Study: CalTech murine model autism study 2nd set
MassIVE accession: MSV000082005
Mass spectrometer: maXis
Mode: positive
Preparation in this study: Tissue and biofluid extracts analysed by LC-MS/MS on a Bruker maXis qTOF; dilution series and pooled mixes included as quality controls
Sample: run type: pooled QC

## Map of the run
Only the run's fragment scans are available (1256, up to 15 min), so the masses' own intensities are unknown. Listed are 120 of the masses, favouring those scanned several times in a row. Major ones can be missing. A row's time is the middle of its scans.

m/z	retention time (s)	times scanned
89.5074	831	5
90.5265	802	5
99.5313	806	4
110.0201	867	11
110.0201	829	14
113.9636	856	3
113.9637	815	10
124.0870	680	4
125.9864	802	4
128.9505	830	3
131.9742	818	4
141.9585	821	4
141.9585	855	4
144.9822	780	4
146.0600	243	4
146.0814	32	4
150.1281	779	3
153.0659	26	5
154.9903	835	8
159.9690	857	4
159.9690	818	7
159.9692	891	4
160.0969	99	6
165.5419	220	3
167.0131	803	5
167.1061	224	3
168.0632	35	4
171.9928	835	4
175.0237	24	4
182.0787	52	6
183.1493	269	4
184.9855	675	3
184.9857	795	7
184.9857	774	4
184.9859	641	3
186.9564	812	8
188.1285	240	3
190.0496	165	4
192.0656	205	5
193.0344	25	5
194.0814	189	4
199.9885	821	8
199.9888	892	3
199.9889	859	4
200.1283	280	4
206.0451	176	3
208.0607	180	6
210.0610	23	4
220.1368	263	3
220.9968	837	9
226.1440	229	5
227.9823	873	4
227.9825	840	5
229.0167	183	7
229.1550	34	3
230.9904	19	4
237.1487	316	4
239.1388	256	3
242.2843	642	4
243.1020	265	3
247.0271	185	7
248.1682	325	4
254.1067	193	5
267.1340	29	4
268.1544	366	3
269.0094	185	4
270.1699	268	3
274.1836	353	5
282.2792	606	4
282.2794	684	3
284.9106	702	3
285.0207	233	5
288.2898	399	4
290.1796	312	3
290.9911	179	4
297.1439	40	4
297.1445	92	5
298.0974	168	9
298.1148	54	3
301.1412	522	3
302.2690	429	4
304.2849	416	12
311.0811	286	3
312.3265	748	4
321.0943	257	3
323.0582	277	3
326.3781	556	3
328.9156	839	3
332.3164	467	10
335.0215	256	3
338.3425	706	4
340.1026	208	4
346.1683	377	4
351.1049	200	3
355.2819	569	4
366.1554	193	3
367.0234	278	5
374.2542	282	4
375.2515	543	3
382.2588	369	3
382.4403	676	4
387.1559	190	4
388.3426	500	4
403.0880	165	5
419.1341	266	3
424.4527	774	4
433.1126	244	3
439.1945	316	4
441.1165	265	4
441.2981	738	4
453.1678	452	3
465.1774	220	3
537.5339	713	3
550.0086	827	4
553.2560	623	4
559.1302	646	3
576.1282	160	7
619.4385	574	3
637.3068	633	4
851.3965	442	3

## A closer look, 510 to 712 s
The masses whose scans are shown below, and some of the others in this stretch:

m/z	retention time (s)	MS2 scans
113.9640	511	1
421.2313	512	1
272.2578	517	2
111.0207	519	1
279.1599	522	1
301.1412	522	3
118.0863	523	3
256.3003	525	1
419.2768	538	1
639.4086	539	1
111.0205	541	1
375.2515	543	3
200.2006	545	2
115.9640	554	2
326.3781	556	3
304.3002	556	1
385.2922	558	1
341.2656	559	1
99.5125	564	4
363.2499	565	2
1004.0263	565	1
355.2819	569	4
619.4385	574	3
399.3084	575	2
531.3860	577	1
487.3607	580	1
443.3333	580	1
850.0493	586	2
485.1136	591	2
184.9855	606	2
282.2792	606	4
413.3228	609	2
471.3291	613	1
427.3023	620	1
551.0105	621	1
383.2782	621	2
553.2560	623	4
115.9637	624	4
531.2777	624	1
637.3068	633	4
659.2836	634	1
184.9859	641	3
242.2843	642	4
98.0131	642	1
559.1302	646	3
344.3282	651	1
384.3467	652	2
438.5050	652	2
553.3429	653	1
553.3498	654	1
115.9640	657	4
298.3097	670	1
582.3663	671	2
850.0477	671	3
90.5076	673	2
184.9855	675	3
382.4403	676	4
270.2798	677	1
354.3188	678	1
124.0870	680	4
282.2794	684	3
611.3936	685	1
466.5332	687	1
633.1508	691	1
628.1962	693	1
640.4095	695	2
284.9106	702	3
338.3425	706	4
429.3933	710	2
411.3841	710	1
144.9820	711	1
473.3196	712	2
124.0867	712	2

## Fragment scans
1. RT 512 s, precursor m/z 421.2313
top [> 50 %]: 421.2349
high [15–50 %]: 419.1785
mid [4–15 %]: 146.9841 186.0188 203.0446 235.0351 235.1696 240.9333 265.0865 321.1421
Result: Tentative composition C18H39NaO7P+.

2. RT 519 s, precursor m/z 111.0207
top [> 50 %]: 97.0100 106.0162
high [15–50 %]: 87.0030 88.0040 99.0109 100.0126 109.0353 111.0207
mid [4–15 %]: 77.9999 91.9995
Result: Tentative composition C2H8O3P+. This scan alone may not settle the call. Much of the strong signal is not assigned to this ion.

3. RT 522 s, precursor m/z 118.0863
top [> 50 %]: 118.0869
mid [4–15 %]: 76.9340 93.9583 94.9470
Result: Tentative composition C5H12NO2+.

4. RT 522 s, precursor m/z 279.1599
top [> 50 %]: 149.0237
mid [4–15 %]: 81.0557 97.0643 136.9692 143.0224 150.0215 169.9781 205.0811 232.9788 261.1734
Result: Tentatively Dibutyl phthalate, CCCCOC(=O)c1ccccc1C(=O)OCCCC or a related isomer (C16H22O4, [M+H]+). Likely class: Benzene and substituted derivatives.
Chance of each structure for C16H22O4 [M+H]+: Dibutyl phthalate, CCCCOC(=O)c1ccccc1C(=O)OCCCC: 0.34 | Butyl isobutyl phthalate, CCCCOC(=O)c1ccccc1C(=O)OCC(C)C: 0.09 | other: 0.57
Peak assignments: 149.0237 = C8H5O3+ (loss of C8H18O) | 97.0643 = C6H9O+ (loss of C10H14O3)

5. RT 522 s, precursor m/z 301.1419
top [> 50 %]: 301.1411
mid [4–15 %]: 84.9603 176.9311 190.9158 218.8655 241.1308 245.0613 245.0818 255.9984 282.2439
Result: Comes out with scan 4, and together they fit one molecule, C16H22O4, as [M+H]+ there and [M+Na]+ here. So this ion is probably C16H22NaO4+.

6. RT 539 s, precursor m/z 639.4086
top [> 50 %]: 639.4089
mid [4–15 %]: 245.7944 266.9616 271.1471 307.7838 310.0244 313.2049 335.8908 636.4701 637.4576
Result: Tentative composition C33H60NaO10+. Another ion of the same compound would help confirm this.

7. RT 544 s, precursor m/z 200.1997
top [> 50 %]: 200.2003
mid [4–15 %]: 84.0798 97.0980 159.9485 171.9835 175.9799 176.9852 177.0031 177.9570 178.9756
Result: Tentative composition C12H26NO+. This scan alone may not settle the call.

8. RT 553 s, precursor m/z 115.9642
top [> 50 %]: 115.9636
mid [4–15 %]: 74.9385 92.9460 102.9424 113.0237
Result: Reads as inorganic or metal-containing ion. This scan alone may not settle the call.

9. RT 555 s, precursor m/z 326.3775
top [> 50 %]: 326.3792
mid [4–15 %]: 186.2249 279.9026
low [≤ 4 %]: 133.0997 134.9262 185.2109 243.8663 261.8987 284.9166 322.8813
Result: The ion is C22H48N+. This scan alone may not settle the call.

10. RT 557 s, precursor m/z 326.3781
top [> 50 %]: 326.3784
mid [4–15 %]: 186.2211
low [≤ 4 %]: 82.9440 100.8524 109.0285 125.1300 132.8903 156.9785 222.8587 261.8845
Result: Tentatively Didecyl-dimethylammonium, CCCCCCCCCC[N+](C)(C)CCCCCCCCCC or a related isomer (C22H48N, [M]+).

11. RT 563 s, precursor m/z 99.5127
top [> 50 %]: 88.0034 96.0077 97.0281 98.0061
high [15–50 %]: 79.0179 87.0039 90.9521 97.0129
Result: Unassigned.

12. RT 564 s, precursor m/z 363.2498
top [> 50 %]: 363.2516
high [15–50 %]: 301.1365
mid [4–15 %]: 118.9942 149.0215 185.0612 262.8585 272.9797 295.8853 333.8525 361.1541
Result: Tentative composition C20H36NaO4+. Another ion of the same compound would help confirm this.

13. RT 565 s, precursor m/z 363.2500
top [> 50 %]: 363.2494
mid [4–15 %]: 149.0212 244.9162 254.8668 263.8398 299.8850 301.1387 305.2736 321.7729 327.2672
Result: Tentative composition C20H36NaO4+. Another ion of the same compound would help confirm this.

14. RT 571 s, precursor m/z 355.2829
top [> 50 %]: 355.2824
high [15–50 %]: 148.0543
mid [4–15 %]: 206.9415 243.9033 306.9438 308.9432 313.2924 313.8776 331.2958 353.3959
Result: Tentative composition C21H39O4+. This scan alone may not settle the call.

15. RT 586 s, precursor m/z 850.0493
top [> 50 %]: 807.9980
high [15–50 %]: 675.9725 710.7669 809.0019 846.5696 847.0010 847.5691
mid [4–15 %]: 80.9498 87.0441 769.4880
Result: Losses from the precursor: C3H6 to 807.9980.

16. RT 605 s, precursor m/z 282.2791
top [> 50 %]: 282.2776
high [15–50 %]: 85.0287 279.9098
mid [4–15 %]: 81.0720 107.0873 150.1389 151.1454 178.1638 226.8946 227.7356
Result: Tentative composition C18H36NO+.

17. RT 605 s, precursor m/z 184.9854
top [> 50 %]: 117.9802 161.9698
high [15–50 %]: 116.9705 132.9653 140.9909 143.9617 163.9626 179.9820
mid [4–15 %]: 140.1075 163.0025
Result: Reads as inorganic or metal-containing ion.

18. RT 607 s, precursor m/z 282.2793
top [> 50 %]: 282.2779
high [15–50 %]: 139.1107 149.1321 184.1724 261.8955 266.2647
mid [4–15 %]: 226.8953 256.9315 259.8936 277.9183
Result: Tentative composition C18H36NO+. Much of the strong signal is not assigned to this ion.

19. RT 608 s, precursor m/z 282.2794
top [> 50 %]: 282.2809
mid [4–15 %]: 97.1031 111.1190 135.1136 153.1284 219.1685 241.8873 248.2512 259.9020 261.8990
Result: Ion C18H36NO+, likely [M+H]+ of C18H35NO; structure open.

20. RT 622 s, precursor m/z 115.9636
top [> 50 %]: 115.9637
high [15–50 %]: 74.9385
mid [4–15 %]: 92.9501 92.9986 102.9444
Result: Reads as inorganic or metal-containing ion. This scan alone may not settle the call.

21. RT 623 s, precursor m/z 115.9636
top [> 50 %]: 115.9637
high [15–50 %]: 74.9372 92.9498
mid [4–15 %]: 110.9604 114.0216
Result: Reads as inorganic or metal-containing ion.

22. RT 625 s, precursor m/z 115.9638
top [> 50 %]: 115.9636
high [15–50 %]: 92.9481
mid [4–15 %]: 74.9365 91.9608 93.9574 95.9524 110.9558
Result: Reads as inorganic or metal-containing ion. This scan alone may not settle the call.

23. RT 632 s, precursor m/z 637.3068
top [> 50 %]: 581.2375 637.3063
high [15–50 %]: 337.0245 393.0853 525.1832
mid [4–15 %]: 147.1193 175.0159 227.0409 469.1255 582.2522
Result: Tentatively Neomycin, NCC1OC(OC2C(CO)OC(OC3C(O)C(N)CC(N)C3OC3OC(CN)C(O)C(O)C3N)C2O)C(N)C(O)C1O or a related isomer (C23H46N6O13, [M+Na]+). This scan alone may not settle the call.
Peak assignments: 637.3063 = C23H46N6NaO13+ precursor | 581.2375 = C19H38N6NaO13+ (loss of C4H8)

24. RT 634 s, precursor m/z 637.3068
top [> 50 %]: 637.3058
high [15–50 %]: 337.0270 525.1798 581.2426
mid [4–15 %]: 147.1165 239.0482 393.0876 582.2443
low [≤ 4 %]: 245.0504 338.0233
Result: Tentative composition C33H51O8P2+.
Chance of each structure for C33H50O8P2 [M+H]+: CC(C)(C)c1ccc(OP2(=O)OCC3(CO2)COP(=O)(Oc2ccc(C(C)(C)C)cc2C(C)(C)C)OC3)c(C(C)(C)C)c1: 0.27 | other: 0.73
Peak assignments: 637.3058 = C33H51O8P2+ precursor | 581.2426 = C29H43O8P2+ (loss of C4H8) | 525.1798 = C25H35O8P2+ (loss of C8H16) | 393.0876 = C15H23O8P2+ | 147.1165 = C11H15+

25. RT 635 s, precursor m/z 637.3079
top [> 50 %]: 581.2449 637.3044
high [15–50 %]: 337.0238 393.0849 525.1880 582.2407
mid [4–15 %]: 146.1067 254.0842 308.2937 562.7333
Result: Tentative composition C23H46N6NaO13+. This scan alone may not settle the call.

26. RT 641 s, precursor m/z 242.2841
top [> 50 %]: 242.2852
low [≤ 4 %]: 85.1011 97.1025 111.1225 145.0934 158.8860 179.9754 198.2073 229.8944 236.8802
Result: The ion is C16H36N+.

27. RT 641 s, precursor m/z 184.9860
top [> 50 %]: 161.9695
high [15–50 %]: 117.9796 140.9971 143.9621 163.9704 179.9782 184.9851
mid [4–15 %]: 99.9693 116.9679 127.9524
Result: Reads as inorganic or metal-containing ion.

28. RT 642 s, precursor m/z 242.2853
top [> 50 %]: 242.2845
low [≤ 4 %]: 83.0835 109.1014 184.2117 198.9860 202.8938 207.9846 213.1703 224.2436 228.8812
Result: Tentative composition C16H36N+.

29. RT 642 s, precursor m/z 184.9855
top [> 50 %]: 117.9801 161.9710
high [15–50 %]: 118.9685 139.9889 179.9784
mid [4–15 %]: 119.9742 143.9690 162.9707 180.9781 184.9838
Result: Reads as inorganic or metal-containing ion.

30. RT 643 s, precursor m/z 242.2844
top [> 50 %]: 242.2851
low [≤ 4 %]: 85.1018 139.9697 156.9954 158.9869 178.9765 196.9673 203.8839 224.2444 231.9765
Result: The ion is C16H36N+.

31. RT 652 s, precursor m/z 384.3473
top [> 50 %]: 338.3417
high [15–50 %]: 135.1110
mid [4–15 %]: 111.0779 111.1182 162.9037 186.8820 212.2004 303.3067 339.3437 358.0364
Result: The ion is C23H46NO3+.
Peak assignments: 338.3417 = C22H44NO+ (loss of CH2O2) | 303.3067 = C22H39+ | 212.2004 = C13H26NO+ (loss of C10H20O2) | 111.1182 = C8H15+

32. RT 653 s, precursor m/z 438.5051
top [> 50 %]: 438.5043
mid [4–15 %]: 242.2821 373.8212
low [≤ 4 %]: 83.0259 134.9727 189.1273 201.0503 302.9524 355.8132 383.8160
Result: Tentative composition C30H64N+.

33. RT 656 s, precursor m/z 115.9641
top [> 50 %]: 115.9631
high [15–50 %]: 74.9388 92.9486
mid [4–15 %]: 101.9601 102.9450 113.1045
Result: Reads as inorganic or metal-containing ion. This scan alone may not settle the call.

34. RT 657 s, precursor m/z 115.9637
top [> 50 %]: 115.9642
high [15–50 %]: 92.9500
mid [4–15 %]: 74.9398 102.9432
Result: Reads as inorganic or metal-containing ion. This scan alone may not settle the call.

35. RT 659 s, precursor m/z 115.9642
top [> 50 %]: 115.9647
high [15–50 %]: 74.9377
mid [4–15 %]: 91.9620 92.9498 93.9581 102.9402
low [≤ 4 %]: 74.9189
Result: Reads as inorganic or metal-containing ion.

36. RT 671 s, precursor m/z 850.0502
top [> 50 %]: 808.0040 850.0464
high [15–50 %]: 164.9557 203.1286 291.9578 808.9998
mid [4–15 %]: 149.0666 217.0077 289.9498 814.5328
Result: Losses from the precursor: C3H6 to 808.0040.

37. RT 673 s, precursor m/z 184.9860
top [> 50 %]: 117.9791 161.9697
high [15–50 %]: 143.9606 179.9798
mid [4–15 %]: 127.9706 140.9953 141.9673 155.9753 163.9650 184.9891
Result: Reads as inorganic or metal-containing ion.

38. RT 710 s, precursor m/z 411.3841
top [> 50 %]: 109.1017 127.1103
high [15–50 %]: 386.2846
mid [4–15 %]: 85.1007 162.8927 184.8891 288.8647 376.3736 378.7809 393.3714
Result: The ion is C26H51O3+.
Peak assignments: 393.3714 = C26H49O2+ (loss of H2O) | 109.1017 = C8H13+ | 85.1007 = C6H13+

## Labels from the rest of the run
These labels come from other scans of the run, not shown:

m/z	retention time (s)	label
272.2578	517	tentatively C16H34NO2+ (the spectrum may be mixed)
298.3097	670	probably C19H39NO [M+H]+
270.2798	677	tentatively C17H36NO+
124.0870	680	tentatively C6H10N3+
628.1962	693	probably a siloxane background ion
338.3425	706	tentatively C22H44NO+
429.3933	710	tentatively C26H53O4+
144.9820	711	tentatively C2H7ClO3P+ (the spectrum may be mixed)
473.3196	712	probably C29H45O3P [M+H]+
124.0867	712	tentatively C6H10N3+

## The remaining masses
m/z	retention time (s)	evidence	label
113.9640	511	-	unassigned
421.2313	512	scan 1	tentatively C18H39NaO7P+
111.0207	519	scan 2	tentatively C2H8O3P+ (the spectrum may be mixed)
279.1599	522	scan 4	tentatively Dibutyl phthalate or an isomer, C16H22O4 [M+H]+, usually a lab contaminant
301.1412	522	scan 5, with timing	probably [M+Na]+ of the molecule that gives 279.1599 (tentatively Dibutyl phthalate or an isomer), usually a lab contaminant
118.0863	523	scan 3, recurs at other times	tentatively C5H12NO2+ (perhaps background, or a peak's tail)
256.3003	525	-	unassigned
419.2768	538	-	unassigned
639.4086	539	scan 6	tentatively C33H60NaO10+
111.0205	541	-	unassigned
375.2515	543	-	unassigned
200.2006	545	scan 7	tentatively C12H26NO+
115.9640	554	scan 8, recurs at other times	probably an inorganic or metal-containing ion (perhaps background, or a peak's tail)
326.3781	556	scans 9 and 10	tentatively Didecyl-dimethylammonium or an isomer, C22H48N [M]+, usually a lab contaminant
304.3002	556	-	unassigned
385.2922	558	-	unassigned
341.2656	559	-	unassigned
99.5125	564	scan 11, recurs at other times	unassigned (perhaps background, or a peak's tail)
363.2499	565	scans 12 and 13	tentatively C20H36NaO4+
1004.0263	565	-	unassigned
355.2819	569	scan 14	tentatively C21H39O4+, in a PEG-type series, so probably a contaminant
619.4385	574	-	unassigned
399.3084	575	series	likely a PEG-type polymer or detergent, one of a series with steps of C2H4O
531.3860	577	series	likely a PEG-type polymer or detergent, one of a series with steps of C2H4O
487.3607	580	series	likely a PEG-type polymer or detergent, one of a series with steps of C2H4O
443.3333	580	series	likely a PEG-type polymer or detergent, one of a series with steps of C2H4O
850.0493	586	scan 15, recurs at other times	unassigned (perhaps background, or a peak's tail)
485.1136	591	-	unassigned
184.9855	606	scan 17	probably an inorganic or metal-containing ion
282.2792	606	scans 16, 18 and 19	probably C18H35NO [M+H]+
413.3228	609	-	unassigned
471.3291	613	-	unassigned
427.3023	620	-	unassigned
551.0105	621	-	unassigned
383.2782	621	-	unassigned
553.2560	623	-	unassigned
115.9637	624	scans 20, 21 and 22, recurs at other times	probably an inorganic or metal-containing ion (perhaps background, or a peak's tail)
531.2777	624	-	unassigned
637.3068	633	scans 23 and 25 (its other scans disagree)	tentatively Neomycin or an isomer, C23H46N6O13 [M+Na]+
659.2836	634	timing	probably [M+2Na-H]+ of the molecule that gives 637.3068 (tentatively Neomycin or an isomer)
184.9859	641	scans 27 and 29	probably an inorganic or metal-containing ion
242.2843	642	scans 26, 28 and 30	probably C16H36N+
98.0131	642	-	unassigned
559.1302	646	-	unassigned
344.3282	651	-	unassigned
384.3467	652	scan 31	C23H46NO3+
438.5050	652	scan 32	tentatively C30H64N+
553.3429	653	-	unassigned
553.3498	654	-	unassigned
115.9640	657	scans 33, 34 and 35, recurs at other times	probably an inorganic or metal-containing ion (perhaps background, or a peak's tail)
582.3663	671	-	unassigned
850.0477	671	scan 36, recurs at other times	unassigned (perhaps background, or a peak's tail)
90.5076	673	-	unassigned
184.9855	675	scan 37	probably an inorganic or metal-containing ion
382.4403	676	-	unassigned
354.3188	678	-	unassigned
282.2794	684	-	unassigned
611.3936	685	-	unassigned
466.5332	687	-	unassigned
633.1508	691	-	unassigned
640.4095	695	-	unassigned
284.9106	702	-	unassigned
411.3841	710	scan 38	C26H51O3+

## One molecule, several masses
- At 522 s, 2 masses probably come from one molecule, tentatively Dibutyl phthalate or an isomer (C16H22O4), usually a lab contaminant: 279.1599 [M+H]+ and 301.1412 [M+Na]+.
- At 633 s, 2 masses probably come from one molecule, tentatively Neomycin or an isomer (C23H46N6O13): 637.3068 [M+Na]+ and 659.2836 [M+2Na-H]+.